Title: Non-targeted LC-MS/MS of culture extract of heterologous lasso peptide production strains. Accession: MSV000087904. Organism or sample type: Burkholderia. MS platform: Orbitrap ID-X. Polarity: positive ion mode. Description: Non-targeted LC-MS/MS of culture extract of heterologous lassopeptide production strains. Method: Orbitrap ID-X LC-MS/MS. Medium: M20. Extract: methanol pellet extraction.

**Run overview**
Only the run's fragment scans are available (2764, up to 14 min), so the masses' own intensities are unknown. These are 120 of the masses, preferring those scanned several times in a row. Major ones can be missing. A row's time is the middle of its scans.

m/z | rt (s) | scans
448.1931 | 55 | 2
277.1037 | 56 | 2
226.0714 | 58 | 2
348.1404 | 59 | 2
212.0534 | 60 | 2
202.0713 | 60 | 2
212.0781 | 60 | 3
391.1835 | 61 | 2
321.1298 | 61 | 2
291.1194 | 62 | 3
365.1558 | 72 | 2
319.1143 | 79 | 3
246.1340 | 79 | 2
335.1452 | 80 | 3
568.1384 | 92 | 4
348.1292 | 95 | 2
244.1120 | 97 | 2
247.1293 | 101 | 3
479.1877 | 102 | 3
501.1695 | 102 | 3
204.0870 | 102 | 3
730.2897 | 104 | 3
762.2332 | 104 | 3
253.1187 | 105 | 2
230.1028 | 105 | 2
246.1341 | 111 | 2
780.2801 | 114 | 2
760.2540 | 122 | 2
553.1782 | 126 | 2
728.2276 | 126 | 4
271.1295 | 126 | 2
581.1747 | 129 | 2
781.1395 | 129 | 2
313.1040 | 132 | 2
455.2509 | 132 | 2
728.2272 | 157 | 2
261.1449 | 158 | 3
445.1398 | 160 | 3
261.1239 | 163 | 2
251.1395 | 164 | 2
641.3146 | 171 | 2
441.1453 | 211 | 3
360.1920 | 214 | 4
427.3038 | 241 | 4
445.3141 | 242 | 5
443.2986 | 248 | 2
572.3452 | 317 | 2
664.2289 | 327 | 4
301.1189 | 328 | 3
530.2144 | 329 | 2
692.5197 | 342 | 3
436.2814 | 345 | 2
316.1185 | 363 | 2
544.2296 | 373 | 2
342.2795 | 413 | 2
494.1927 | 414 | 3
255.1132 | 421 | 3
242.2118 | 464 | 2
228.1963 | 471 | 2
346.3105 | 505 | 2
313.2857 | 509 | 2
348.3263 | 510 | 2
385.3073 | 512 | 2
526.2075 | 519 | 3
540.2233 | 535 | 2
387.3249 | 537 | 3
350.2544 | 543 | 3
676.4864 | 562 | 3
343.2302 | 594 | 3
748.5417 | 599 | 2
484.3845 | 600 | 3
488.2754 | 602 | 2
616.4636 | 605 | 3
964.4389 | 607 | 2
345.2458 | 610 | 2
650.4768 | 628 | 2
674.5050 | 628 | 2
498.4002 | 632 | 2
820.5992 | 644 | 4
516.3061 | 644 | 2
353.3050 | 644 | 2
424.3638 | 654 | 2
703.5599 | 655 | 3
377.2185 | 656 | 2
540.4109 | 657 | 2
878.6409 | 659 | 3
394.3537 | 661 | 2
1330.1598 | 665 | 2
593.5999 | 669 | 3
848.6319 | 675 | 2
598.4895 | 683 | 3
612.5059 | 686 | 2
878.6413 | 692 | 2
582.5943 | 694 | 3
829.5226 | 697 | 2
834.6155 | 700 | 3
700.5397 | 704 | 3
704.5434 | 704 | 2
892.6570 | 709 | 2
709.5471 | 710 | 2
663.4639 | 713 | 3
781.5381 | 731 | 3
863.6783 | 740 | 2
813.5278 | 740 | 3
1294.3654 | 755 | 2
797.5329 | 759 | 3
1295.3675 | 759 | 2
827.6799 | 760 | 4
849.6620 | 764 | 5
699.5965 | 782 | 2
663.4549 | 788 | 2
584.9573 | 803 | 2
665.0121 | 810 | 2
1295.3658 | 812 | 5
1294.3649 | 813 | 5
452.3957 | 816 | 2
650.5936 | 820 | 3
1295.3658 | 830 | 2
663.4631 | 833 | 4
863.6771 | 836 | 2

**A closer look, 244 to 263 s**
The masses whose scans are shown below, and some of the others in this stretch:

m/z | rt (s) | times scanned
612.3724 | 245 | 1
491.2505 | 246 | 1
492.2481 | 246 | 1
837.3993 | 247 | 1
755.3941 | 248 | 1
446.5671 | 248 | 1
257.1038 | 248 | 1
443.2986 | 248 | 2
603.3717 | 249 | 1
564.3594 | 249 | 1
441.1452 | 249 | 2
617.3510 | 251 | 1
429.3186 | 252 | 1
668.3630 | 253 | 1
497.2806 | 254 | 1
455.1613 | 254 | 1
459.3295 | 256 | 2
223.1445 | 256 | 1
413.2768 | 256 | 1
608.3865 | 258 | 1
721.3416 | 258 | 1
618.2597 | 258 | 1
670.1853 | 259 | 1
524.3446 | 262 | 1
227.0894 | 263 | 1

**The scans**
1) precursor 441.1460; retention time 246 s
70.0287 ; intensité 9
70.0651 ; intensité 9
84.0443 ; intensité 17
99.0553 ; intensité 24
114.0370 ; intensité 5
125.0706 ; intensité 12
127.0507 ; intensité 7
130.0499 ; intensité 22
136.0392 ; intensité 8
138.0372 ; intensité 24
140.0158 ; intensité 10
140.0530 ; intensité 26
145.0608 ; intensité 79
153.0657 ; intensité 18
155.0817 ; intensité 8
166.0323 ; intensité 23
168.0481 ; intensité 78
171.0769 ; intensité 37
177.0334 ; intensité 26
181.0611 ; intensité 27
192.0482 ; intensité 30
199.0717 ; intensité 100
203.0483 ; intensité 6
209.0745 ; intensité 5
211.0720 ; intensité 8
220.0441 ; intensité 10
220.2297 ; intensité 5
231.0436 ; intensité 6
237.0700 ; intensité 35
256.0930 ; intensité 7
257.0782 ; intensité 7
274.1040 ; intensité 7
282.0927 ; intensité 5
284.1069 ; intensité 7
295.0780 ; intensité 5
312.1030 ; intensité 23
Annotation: Losses from the precursor: C5H7NO3 to 312.1030. Fragment formulas: 199.0717 C8H11N2O4+, 168.0481 C8H10NOS+, 145.0608 C5H9N2O3+. Best ion formula, uncertain: C18H25N4O7S+. (p = 0.65)

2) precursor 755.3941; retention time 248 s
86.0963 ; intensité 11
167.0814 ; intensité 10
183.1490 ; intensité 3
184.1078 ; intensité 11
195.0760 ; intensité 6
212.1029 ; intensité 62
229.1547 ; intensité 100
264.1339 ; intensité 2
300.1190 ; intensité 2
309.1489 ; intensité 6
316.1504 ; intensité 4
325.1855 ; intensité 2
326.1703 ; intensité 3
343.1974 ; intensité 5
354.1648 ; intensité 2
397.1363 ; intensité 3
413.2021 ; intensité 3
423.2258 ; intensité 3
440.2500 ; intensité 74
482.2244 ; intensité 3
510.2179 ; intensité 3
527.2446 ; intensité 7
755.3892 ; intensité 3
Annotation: C33H55N8O12+; most likely C33H54N8O12 as [M+H]+. No structure assigned. (p = 0.98)

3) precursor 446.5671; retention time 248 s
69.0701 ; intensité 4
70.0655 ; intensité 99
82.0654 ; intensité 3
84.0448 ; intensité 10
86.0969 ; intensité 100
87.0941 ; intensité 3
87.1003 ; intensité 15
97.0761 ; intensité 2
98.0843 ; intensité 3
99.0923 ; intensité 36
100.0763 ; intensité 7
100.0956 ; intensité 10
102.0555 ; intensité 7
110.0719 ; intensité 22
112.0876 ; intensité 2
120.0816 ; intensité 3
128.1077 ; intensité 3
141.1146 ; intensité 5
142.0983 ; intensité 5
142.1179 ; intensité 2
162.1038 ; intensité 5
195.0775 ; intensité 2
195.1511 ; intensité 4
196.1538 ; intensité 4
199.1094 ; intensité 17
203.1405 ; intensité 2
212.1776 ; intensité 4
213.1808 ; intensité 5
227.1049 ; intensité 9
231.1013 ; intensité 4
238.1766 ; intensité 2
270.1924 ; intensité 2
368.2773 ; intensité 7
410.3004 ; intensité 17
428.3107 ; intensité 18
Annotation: Fragments with one fitting formula: 100.0763 C5H10NO+, 99.0923 C5H11N2+, 86.0969 C5H12N+, 84.0448 C4H6NO+, 70.0655 C4H8N+. Formula: undetermined. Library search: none.

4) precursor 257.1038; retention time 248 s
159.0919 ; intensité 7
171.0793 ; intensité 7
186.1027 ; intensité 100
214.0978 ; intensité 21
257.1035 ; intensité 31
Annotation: Assigned product ions: 214.0978 C12H12N3O+, 186.1027 C11H12N3+, 159.0919 C10H11N2+. C13H13N4O2+; most likely C13H12N4O2 as [M+H]+. No structure assigned. (p = 0.99). Likely class: Pteridines and derivatives.
Structure candidates for C13H12N4O2 [M+H]+, most likely first:
Lumiflavin, Cc1cc2nc3c(O)nc(=O)nc-3n(C)c2cc1C, p=61%
not listed, p=39%

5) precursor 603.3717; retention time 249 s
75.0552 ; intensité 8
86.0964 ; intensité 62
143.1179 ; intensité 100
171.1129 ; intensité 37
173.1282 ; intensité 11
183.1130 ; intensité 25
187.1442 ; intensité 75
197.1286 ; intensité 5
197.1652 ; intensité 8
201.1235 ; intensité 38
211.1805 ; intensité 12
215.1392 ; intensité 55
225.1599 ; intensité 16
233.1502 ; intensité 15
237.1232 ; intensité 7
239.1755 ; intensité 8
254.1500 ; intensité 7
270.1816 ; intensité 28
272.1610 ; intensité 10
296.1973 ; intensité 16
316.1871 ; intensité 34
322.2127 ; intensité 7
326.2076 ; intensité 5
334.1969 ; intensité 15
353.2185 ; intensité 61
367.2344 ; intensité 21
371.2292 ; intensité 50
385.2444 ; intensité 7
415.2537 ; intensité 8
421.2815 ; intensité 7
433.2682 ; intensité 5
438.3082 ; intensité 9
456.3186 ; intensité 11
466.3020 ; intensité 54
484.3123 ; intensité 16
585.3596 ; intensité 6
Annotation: Fragment formulas: 187.1442 C9H19N2O2+, 143.1179 C7H15N2O+. C27H51N6O9+; most likely C27H50N6O9 as [M+H]+. No structure assigned. (p = 1.00) Likely class: Carboxylic acids and derivatives.

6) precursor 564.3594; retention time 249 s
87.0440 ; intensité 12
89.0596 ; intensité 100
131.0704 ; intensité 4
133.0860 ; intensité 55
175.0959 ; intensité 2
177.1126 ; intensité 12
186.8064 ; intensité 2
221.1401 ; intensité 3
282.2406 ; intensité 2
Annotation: Assigned ions: 177.1126 C8H17O4+, 133.0860 C6H13O3+, 89.0596 C4H9O2+, 87.0440 C4H7O2+. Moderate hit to dodecaethylene glycol, OCCOCCOCCOCCOCCOCCOCCOCCOCCOCCOCCOCCO; C24H50O13 as [M+NH4]+. The formula is firmer than the structure. Class: Organooxygen compounds.

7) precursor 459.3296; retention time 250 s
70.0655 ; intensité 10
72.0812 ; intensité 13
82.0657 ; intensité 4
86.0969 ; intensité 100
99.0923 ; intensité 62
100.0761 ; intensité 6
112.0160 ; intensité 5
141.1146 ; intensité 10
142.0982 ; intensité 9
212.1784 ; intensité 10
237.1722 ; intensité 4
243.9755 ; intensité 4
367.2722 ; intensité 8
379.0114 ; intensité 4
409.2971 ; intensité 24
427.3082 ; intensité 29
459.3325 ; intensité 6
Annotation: Fragments with one fitting formula: 100.0761 C5H10NO+, 99.0923 C5H11N2+, 86.0969 C5H12N+, 72.0812 C4H10N+, 70.0655 C4H8N+. Formula: undetermined. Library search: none.

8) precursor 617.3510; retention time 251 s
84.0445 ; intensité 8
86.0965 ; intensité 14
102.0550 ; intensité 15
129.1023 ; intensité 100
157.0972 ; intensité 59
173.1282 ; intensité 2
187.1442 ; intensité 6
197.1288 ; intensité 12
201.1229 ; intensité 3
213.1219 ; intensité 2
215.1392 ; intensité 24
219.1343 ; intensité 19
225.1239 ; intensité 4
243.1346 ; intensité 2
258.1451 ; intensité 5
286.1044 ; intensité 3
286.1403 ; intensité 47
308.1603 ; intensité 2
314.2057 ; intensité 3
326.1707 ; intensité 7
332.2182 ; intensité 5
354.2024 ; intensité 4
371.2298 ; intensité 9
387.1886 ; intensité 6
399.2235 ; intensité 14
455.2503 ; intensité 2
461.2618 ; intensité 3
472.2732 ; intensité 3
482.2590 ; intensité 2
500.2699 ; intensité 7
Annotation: Fragments: 286.1403 C12H20N3O5+, 157.0972 C7H13N2O2+, 129.1023 C6H13N2O+. C27H49N6O10+; most likely C27H48N6O10 as [M+H]+. No structure assigned. (p = 0.75).
Structure candidates for C27H48N6O10 [M+H]+, most likely first:
CCC(N)C(=O)NC(C)C(=O)NC(CCC(=O)O)C(=O)NC(C(=O)NC(CO)C(=O)NC(C(=O)O)C(C)CC)C(C)CC (in silico), p=10%
CCC(C)C(N)C(=O)NC(CCC(=O)O)C(=O)NC(CCCCN)C(=O)NC(CC(C)C)C(=O)NC(CC(=O)O)C(=O)O (in silico), p=4%
CCC(C)C(NC(=O)C(N)CCCCN)C(=O)NC(CC(C)C)C(=O)NC(CCC(=O)O)C(=O)NC(CC(=O)O)C(=O)O, p=3%
not listed, p=83%

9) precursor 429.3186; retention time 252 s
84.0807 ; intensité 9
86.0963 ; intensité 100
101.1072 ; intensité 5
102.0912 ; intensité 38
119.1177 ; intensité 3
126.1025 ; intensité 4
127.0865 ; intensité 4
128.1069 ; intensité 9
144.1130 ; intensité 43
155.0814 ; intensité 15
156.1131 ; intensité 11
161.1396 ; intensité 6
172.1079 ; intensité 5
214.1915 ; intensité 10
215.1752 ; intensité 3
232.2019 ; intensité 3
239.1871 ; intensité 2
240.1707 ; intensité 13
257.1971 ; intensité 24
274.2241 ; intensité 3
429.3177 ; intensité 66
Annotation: Assigned product ions: 257.1971 C12H25N4O2+, 240.1707 C12H22N3O2+, 155.0814 C7H11N2O2+, 144.1130 C6H14N3O+, 102.0912 C5H12NO+, 86.0963 C5H12N+. C20H41N6O4+; most likely C20H40N6O4 as [M+H]+. No structure assigned. (p = 1.00). Likely class: Carboxylic acids and derivatives.
Structure candidates for C20H40N6O4 [M+H]+, most likely first:
Acetyl-leucyl-leucyl-argininol, CC(=O)NC(CC(C)C)C(=O)NC(CC(C)C)C(=O)NC(CO)CCCNC(=N)N, p=19%
Acetyl-leucyl-isoleucyl-argininol, CCC(C)C(NC(=O)C(CC(C)C)NC(C)=O)C(=O)NC(CO)CCCNC(=N)N, p=10%
not listed, p=71%

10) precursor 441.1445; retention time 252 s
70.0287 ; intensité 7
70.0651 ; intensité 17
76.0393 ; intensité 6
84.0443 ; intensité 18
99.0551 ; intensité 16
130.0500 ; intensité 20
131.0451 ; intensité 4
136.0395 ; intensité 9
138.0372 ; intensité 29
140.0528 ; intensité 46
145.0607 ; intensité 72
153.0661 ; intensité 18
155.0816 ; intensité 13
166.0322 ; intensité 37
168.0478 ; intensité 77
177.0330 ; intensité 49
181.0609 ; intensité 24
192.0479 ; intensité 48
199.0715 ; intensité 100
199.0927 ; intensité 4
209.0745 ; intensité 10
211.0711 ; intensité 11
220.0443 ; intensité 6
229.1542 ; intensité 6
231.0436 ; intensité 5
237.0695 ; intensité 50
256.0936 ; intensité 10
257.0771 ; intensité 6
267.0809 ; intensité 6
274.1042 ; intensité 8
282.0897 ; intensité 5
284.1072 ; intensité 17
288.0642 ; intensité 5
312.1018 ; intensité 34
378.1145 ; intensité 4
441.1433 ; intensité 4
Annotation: Losses from the precursor: C5H7NO3 to 312.1018. Peaks explained: 237.0695 C11H13N2O2S+, 199.0715 C8H11N2O4+, 192.0479 C10H10NOS+, 168.0478 C8H10NOS+, 145.0607 C5H9N2O3+, 140.0528 C7H10NS+. Best ion formula, uncertain: C18H25N4O7S+. (p = 0.65)

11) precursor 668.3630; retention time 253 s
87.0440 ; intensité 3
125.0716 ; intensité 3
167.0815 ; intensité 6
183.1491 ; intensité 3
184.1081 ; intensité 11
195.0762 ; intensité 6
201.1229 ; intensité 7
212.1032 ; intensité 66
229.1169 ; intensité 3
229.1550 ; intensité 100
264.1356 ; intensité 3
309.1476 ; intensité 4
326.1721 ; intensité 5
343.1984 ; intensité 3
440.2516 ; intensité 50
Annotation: Fragments: 229.1550 C11H21N2O3+, 212.1032 C9H14N3O3+, 184.1081 C8H14N3O2+. C30H50N7O10+; most likely C30H49N7O10 as [M+H]+. No structure assigned. (p = 0.98) Likely class: Peptidomimetics.

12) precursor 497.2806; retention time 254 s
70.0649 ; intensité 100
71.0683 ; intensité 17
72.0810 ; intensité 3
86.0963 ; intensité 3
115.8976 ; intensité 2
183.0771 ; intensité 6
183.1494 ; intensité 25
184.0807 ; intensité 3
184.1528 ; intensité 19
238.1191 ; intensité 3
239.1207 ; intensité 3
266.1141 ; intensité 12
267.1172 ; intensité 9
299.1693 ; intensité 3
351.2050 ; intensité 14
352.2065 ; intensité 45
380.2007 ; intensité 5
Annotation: Best ion formula, uncertain: C23H38N5O7+. The selected precursor is its M+1 isotope peak. (p = 0.72)

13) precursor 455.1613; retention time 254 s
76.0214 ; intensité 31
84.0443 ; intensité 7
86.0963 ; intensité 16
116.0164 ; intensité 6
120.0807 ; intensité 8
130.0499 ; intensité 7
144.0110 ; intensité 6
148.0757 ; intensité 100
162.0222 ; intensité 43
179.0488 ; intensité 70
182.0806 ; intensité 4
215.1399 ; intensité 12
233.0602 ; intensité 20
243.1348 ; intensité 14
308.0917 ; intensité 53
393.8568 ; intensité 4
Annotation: Fragments with one fitting formula: 130.0499 C5H8NO3+, 120.0807 C8H10N+, 86.0963 C5H12N+, 84.0443 C4H6NO+. Formula candidates: C17H32N2O8PS+, score 0.09. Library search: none.

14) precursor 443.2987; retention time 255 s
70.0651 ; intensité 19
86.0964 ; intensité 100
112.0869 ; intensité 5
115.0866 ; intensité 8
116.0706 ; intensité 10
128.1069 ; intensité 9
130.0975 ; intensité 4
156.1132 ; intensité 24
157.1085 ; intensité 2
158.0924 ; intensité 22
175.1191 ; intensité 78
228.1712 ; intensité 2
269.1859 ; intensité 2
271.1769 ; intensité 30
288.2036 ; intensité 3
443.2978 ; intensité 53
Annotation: Assigned product ions: 271.1769 C12H23N4O3+, 175.1191 C6H15N4O2+, 158.0924 C6H12N3O2+, 156.1132 C7H14N3O+, 86.0964 C5H12N+, 70.0651 C4H8N+. C20H39N6O5+; most likely C20H38N6O5 as [M+H]+. No structure assigned. (p = 0.98)

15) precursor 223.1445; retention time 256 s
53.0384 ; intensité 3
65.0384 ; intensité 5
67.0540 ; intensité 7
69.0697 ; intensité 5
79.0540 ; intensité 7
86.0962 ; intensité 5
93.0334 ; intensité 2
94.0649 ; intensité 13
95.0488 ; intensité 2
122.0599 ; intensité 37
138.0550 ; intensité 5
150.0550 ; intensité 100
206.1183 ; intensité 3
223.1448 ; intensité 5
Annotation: Assigned product ions: 150.0550 C8H8NO2+, 122.0599 C7H8NO+, 94.0649 C6H8N+, 67.0540 C5H7+. Ion formula C12H19N2O2+; adduct and structure open. (p = 0.98)

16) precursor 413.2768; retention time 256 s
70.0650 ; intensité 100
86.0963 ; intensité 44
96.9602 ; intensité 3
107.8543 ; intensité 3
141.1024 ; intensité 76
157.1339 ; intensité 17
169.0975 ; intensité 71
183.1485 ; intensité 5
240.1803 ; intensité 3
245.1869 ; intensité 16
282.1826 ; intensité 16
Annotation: Assigned product ions: 169.0975 C8H13N2O2+, 141.1024 C7H13N2O+, 86.0963 C5H12N+, 70.0650 C4H8N+. C20H37N4O5+; most likely C20H36N4O5 as [M+H]+. No structure assigned. (p = 0.98) Likely class: Polypeptides.

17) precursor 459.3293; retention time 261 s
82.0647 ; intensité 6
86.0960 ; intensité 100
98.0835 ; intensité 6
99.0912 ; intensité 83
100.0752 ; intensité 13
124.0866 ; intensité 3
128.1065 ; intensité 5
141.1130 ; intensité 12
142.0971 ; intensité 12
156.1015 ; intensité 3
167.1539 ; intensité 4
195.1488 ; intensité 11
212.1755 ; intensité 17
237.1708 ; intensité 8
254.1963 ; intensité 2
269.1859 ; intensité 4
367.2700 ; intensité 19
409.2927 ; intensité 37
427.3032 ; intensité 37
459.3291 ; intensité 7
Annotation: Losses from the precursor: CH4O to 427.3032. Fragments with one fitting formula: 142.0971 C6H12N3O+, 141.1130 C6H13N4+, 99.0912 C5H11N2+, 86.0960 C5H12N+, 82.0647 C5H8N+. Formula candidates: C21H43N6O5+, score 0.13. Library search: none.

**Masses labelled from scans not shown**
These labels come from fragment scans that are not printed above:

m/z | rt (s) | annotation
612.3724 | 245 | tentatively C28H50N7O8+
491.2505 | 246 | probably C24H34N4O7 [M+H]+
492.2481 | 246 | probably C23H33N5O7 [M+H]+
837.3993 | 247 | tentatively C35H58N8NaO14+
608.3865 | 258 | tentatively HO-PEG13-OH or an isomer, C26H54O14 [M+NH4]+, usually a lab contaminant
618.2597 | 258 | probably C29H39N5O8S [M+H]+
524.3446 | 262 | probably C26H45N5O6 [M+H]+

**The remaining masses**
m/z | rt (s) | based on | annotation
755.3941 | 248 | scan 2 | probably C33H54N8O12 [M+H]+
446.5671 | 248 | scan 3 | unlabelled
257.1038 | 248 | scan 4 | probably C13H12N4O2 [M+H]+
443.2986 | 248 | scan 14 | probably C20H38N6O5 [M+H]+
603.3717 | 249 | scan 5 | probably C27H50N6O9 [M+H]+
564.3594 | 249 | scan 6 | tentatively dodecaethylene glycol or an isomer, C24H50O13 [M+NH4]+, usually a lab contaminant
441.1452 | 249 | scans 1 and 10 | tentatively C18H25N4O7S+
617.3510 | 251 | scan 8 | probably C27H48N6O10 [M+H]+
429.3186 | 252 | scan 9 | probably C20H40N6O4 [M+H]+
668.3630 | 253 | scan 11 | probably C30H49N7O10 [M+H]+
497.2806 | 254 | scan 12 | perhaps an isotope peak of C23H38N5O7+
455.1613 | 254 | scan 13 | unlabelled
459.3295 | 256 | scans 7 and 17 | unlabelled
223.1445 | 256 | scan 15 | C12H19N2O2+
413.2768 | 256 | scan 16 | probably C20H36N4O5 [M+H]+
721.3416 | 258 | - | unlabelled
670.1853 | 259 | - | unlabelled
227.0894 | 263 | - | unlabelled